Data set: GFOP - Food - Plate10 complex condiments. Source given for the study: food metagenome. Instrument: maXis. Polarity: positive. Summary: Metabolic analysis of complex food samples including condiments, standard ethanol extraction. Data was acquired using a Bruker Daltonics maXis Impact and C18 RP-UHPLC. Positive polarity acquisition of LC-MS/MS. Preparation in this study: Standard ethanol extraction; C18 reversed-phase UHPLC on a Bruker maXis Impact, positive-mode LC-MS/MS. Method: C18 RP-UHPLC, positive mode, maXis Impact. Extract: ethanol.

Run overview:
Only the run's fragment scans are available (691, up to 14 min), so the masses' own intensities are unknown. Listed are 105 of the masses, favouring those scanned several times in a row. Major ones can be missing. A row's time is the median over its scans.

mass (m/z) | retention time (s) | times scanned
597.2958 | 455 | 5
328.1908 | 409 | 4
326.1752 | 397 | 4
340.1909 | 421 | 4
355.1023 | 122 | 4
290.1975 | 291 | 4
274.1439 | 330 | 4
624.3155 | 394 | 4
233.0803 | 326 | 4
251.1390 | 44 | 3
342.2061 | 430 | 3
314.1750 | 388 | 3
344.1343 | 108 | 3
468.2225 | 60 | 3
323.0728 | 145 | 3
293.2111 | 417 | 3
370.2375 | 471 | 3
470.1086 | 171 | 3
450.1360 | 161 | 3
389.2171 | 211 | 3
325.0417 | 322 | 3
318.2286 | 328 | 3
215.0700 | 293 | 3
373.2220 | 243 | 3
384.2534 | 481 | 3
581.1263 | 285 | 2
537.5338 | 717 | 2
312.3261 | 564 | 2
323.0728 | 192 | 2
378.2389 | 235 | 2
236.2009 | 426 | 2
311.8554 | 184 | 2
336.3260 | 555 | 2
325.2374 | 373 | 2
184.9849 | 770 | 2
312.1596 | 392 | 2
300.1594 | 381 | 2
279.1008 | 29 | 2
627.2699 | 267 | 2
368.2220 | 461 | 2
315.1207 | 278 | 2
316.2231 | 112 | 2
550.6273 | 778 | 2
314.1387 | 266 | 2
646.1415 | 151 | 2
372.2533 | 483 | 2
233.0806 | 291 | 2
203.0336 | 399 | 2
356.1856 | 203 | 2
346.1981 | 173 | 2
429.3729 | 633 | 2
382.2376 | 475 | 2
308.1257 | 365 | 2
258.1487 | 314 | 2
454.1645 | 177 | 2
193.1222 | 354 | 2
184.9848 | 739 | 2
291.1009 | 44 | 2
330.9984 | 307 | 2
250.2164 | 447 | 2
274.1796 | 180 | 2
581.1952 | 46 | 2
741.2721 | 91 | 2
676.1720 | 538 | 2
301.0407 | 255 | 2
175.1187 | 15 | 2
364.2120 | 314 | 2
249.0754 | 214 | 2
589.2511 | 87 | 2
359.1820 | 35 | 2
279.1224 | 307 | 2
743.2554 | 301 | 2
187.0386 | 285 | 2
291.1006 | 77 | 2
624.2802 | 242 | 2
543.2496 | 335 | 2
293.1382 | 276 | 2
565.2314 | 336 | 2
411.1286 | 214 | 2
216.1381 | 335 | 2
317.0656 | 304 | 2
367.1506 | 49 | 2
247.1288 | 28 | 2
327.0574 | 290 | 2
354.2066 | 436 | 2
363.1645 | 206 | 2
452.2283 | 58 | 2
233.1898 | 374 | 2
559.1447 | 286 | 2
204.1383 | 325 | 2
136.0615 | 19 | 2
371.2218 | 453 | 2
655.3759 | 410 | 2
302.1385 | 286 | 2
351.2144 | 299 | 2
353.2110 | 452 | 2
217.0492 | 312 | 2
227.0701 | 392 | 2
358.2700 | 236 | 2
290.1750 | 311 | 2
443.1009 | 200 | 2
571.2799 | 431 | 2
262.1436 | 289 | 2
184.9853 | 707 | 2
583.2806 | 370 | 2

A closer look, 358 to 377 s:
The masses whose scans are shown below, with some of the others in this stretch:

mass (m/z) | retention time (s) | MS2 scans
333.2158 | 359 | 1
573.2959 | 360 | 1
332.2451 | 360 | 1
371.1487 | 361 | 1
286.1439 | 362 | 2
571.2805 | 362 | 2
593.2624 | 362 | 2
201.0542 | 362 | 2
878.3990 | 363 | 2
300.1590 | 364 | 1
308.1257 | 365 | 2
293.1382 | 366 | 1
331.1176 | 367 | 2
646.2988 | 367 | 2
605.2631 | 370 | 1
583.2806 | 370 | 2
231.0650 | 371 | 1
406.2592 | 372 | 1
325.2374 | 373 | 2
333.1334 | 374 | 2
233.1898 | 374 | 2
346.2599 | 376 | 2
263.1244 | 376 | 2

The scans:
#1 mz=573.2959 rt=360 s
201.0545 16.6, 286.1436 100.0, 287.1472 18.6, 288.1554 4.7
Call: The ion is C34H41N2O6+. Estimated probability 0.99. Likely class: Benzodioxoles.
Annotated peaks: 286.1436 C17H20NO3+; 201.0545 C12H9O3+

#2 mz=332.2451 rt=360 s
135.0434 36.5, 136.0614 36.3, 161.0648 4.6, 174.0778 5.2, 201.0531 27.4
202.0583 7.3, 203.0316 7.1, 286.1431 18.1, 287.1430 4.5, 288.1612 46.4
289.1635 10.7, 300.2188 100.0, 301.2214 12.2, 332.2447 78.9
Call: Neutral losses: CH4O to 300.2188. Fragments with one fitting formula: 136.0614 C5H6N5+. Often a marker: 136.0614 (protonated adenine); isomers are possible.

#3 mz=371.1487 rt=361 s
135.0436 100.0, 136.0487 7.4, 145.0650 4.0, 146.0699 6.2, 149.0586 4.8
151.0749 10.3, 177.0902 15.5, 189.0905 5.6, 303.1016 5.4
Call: Tentatively Kusunokinin, COc1ccc(CC2COC(=O)C2Cc2ccc3c(c2)OCO3)cc1OC (C21H22O6, [M+H]+). Estimated probability 0.67.
Structure candidates for C21H22O6 [M+H]+, most likely first: Kusunokinin, COc1ccc(CC2COC(=O)C2Cc2ccc3c(c2)OCO3)cc1OC: 67%; COc1ccc(CC2COC(=O)C2Cc2cccc3c2OCO3)cc1OC: 4%; not listed: 29%
Annotated peaks: 303.1016 C20H15O3+; 189.0905 C12H13O2+; 177.0902 C11H13O2+; 151.0749 C9H11O2+; 149.0586 C9H9O2+; 145.0650 C10H9O+; 135.0436 C8H7O2+

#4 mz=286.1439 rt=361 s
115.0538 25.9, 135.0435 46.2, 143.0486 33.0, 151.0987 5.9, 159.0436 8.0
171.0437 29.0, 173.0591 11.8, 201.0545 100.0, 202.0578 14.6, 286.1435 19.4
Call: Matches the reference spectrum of Piperine. Formula C17H19NO3, ion [M+H]+, structure O=C(C=CC=Cc1ccc2c(c1)OCO2)N1CCCCC1.
Annotated peaks: 286.1435 C17H20NO3+ precursor; 201.0545 C12H9O3+ (*C(=O)C=CC=Cc1ccc2c(c1)OCO2); 173.0591 C11H9O2+ (*C=CC=Cc1ccc2c(c1)OCO2); 171.0437 C11H7O2+; 159.0436 C10H7O2+; 143.0486 C10H7O+; 135.0435 C8H7O2+; 115.0538 C9H7+

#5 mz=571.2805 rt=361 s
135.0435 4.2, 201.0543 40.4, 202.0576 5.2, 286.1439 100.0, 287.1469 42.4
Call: The ion is C34H39N2O6+. Estimated probability 1.00.
Annotated peaks: 286.1439 C17H20NO3+; 201.0543 C12H9O3+; 135.0435 C8H7O2+

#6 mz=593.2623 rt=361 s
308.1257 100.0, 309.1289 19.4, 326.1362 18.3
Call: The ion is C34H38N2NaO6+. Estimated probability 0.96.
Annotated peaks: 326.1362 C17H21NNaO4+; 308.1257 C17H19NNaO3+

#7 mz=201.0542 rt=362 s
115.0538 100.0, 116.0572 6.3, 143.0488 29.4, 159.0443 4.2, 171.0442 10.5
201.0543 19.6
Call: The ion is C12H9O3+. Estimated probability 1.00.
Annotated peaks: 201.0543 C12H9O3+ precursor; 171.0442 C11H7O2+ loss of CH2O; 159.0443 C10H7O2+ loss of C2H2O; 143.0488 C10H7O+ loss of C2H2O2; 115.0538 C9H7+ loss of C3H2O3

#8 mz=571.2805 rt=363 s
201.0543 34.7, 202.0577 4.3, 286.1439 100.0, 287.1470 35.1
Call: The ion is C34H39N2O6+. Estimated probability 1.00.
Annotated peaks: 286.1439 C17H20NO3+; 201.0543 C12H9O3+

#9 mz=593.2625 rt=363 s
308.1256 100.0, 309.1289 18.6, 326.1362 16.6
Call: The ion is C34H38N2NaO6+. Estimated probability 0.96.
Annotated peaks: 326.1362 C17H21NNaO4+; 308.1256 C17H19NNaO3+

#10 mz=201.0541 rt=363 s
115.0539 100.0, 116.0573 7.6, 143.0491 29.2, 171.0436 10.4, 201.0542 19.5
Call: The ion is C12H9O3+. Estimated probability 1.00.
Annotated peaks: 201.0542 C12H9O3+ precursor; 171.0436 C11H7O2+ loss of CH2O; 143.0491 C10H7O+ loss of C2H2O2; 115.0539 C9H7+ loss of C3H2O3

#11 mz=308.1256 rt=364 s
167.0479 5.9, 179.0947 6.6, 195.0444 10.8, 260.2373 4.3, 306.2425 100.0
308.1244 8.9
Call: Best ion formula, uncertain: C17H19NNaO3+. A better scan would help confirm this. Some main peaks are unassigned, so the spectrum may be mixed.

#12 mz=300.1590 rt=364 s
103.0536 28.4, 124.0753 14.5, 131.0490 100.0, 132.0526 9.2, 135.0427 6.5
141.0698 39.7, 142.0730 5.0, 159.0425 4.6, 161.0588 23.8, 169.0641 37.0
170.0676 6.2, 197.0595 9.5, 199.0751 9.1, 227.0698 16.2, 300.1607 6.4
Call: C18H22NO3+; most likely C18H21NO3 as [M+H]+. No structure assigned. Estimated probability 0.98.
Annotated peaks: 300.1607 C18H22NO3+ precursor; 227.0698 C14H11O3+ loss of C4H11N; 199.0751 C13H11O2+; 197.0595 C13H9O2+; 169.0641 C12H9O+; 161.0588 C10H9O2+; 141.0698 C11H9+; 131.0490 C9H7O+; 124.0753 C7H10NO+; 103.0536 C8H7+

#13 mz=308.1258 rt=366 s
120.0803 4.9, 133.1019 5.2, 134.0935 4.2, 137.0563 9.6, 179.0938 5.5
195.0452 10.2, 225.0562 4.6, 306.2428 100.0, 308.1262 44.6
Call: Best ion formula, uncertain: C17H19NNaO3+. A better scan would help confirm this. Some main peaks are unassigned, so the spectrum may be mixed.

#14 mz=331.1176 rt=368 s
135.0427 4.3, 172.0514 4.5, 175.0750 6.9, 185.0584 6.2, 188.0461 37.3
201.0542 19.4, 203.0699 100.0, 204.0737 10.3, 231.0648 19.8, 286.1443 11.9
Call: C18H19O6+; most likely C18H18O6 as [M+H]+. No structure assigned. Estimated probability 0.92.
Annotated peaks: 231.0648 C13H11O4+; 203.0699 C12H11O3+; 201.0542 C12H9O3+; 188.0461 C11H8O3+•; 185.0584 C12H9O2+; 175.0750 C11H11O2+

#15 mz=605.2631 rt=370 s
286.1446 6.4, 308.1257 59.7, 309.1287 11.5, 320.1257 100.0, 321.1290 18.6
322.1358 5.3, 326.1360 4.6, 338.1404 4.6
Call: C35H38N2NaO6+; most likely C35H38N2O6 as [M+Na]+. No structure assigned. Another ion of the same compound would help confirm this. Estimated probability 0.87.
Annotated peaks: 326.1360 C17H21NNaO4+; 320.1257 C18H19NNaO3+; 308.1257 C17H19NNaO3+

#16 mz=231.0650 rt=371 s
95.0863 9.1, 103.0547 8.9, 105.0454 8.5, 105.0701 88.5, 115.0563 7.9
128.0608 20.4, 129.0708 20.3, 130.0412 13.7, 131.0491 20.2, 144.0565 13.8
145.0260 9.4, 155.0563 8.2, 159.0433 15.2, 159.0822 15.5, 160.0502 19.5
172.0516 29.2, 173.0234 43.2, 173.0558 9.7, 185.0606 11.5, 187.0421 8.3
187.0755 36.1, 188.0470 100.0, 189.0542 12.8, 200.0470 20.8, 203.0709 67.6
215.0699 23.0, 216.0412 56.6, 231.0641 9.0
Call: The ion is C13H11O4+. Estimated probability 1.00.
Annotated peaks: 231.0641 C13H11O4+ precursor; 216.0412 C12H8O4+•; 200.0470 C12H8O3+•; 189.0542 C11H9O3+ loss of C2H2O; 188.0470 C11H8O3+•; 187.0755 C12H11O2+ loss of CO2; 172.0516 C11H8O2+•; 159.0433 C10H7O2+ loss of C3H4O2; 144.0565 C10H8O+•; 131.0491 C9H7O+; 130.0412 C9H6O+•; 128.0608 C10H8+•; 103.0547 C8H7+

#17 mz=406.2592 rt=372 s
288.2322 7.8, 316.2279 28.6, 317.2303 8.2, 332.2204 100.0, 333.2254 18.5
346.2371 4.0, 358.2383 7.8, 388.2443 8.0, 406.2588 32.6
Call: Best ion formula, uncertain: C23H36NO5+. Estimated probability 0.81.
Annotated peaks: 406.2588 C23H36NO5+ precursor; 346.2371 C21H32NO3+ loss of C2H4O2; 332.2204 C20H30NO3+ loss of C3H6O2; 288.2322 C19H30NO+

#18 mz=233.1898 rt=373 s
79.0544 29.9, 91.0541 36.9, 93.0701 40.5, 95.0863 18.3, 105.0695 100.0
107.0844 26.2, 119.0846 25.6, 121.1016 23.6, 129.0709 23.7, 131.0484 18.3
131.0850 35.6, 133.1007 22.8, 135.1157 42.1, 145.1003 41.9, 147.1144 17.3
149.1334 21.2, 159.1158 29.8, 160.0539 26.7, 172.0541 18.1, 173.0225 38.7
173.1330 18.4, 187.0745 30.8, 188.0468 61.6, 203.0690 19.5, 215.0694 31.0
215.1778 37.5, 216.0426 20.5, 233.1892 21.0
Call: The ion is C16H25O+. Estimated probability 0.99.
Annotated peaks: 233.1892 C16H25O+ precursor; 173.1330 C13H17+ loss of C3H8O; 159.1158 C12H15+ loss of C4H10O; 145.1003 C11H13+ loss of C5H12O; 135.1157 C10H15+ loss of C6H10O; 133.1007 C10H13+; 131.0850 C10H11+; 121.1016 C9H13+; 119.0846 C9H11+; 107.0844 C8H11+; 105.0695 C8H9+; 93.0701 C7H9+; 91.0541 C7H7+; 79.0544 C6H7+

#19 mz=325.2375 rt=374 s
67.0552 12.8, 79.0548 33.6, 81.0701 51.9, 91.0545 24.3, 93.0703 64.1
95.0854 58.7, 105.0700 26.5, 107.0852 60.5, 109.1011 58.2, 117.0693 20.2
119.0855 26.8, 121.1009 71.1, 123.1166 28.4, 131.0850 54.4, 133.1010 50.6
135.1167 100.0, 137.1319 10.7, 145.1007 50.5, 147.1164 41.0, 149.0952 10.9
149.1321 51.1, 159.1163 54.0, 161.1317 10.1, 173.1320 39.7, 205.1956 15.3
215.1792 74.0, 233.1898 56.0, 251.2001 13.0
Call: The ion is C19H33O4+. Estimated probability 1.00.
Annotated peaks: 251.2001 C16H27O2+ loss of C3H6O2; 233.1898 C16H25O+ loss of C3H8O3; 215.1792 C16H23+; 173.1320 C13H17+; 161.1317 C12H17+; 159.1163 C12H15+; 149.1321 C11H17+; 149.0952 C10H13O+; 147.1164 C11H15+; 145.1007 C11H13+; 137.1319 C10H17+; 135.1167 C10H15+; 133.1010 C10H13+; 131.0850 C10H11+; 123.1166 C9H15+; 121.1009 C9H13+; 119.0855 C9H11+; 117.0693 C9H9+; 109.1011 C8H13+; 107.0852 C8H11+; 105.0700 C8H9+; 95.0854 C7H11+; 93.0703 C7H9+; 91.0545 C7H7+; 81.0701 C6H9+; 79.0548 C6H7+

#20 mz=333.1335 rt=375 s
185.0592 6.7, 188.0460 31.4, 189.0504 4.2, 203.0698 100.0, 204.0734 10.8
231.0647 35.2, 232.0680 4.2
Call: C18H21O6+; most likely C18H20O6 as [M+H]+. No structure assigned. Estimated probability 0.97.
Annotated peaks: 231.0647 C13H11O4+; 203.0698 C12H11O3+; 188.0460 C11H8O3+•; 185.0592 C12H9O2+

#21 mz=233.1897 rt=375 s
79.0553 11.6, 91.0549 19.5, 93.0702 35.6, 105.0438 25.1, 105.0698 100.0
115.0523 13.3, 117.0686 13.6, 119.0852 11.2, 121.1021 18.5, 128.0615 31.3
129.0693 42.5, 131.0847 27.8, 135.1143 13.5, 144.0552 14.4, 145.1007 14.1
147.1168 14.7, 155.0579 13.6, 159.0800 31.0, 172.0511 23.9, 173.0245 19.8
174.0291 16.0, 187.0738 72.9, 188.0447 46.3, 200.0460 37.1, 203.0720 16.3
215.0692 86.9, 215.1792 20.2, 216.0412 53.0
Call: The ion is C16H25O+. Some main peaks are unassigned, so the spectrum may be mixed.

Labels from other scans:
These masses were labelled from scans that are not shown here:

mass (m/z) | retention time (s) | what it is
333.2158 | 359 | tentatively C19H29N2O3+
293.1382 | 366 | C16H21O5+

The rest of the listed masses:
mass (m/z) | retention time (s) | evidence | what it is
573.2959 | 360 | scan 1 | C34H41N2O6+
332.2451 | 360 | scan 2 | no label
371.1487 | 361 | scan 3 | tentatively Kusunokinin, C21H22O6 [M+H]+
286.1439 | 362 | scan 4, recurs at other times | putatively Piperine, C17H19NO3 [M+H]+ (perhaps background, or a peak's tail)
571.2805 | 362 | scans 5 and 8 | C34H39N2O6+
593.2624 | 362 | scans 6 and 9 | C34H38N2NaO6+
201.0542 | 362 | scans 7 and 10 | C12H9O3+
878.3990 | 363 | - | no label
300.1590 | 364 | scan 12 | probably C18H21NO3 [M+H]+
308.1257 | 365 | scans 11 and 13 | tentatively C17H19NNaO3+ (the spectrum may be mixed)
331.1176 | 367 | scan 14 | probably C18H18O6 [M+H]+
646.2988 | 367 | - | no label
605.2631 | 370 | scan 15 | probably C35H38N2O6 [M+Na]+
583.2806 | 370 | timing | probably [M+H]+ of the molecule that gives 605.2631 (C35H38N2O6)
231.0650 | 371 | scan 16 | C13H11O4+
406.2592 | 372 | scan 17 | tentatively C23H36NO5+
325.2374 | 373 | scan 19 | C19H33O4+
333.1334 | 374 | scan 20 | probably C18H20O6 [M+H]+
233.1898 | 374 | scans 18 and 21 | C16H25O+
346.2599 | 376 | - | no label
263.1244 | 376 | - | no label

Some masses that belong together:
- At 370 s, 2 masses probably come from one molecule, C35H38N2O6: 605.2631 [M+Na]+ and 583.2806 [M+H]+.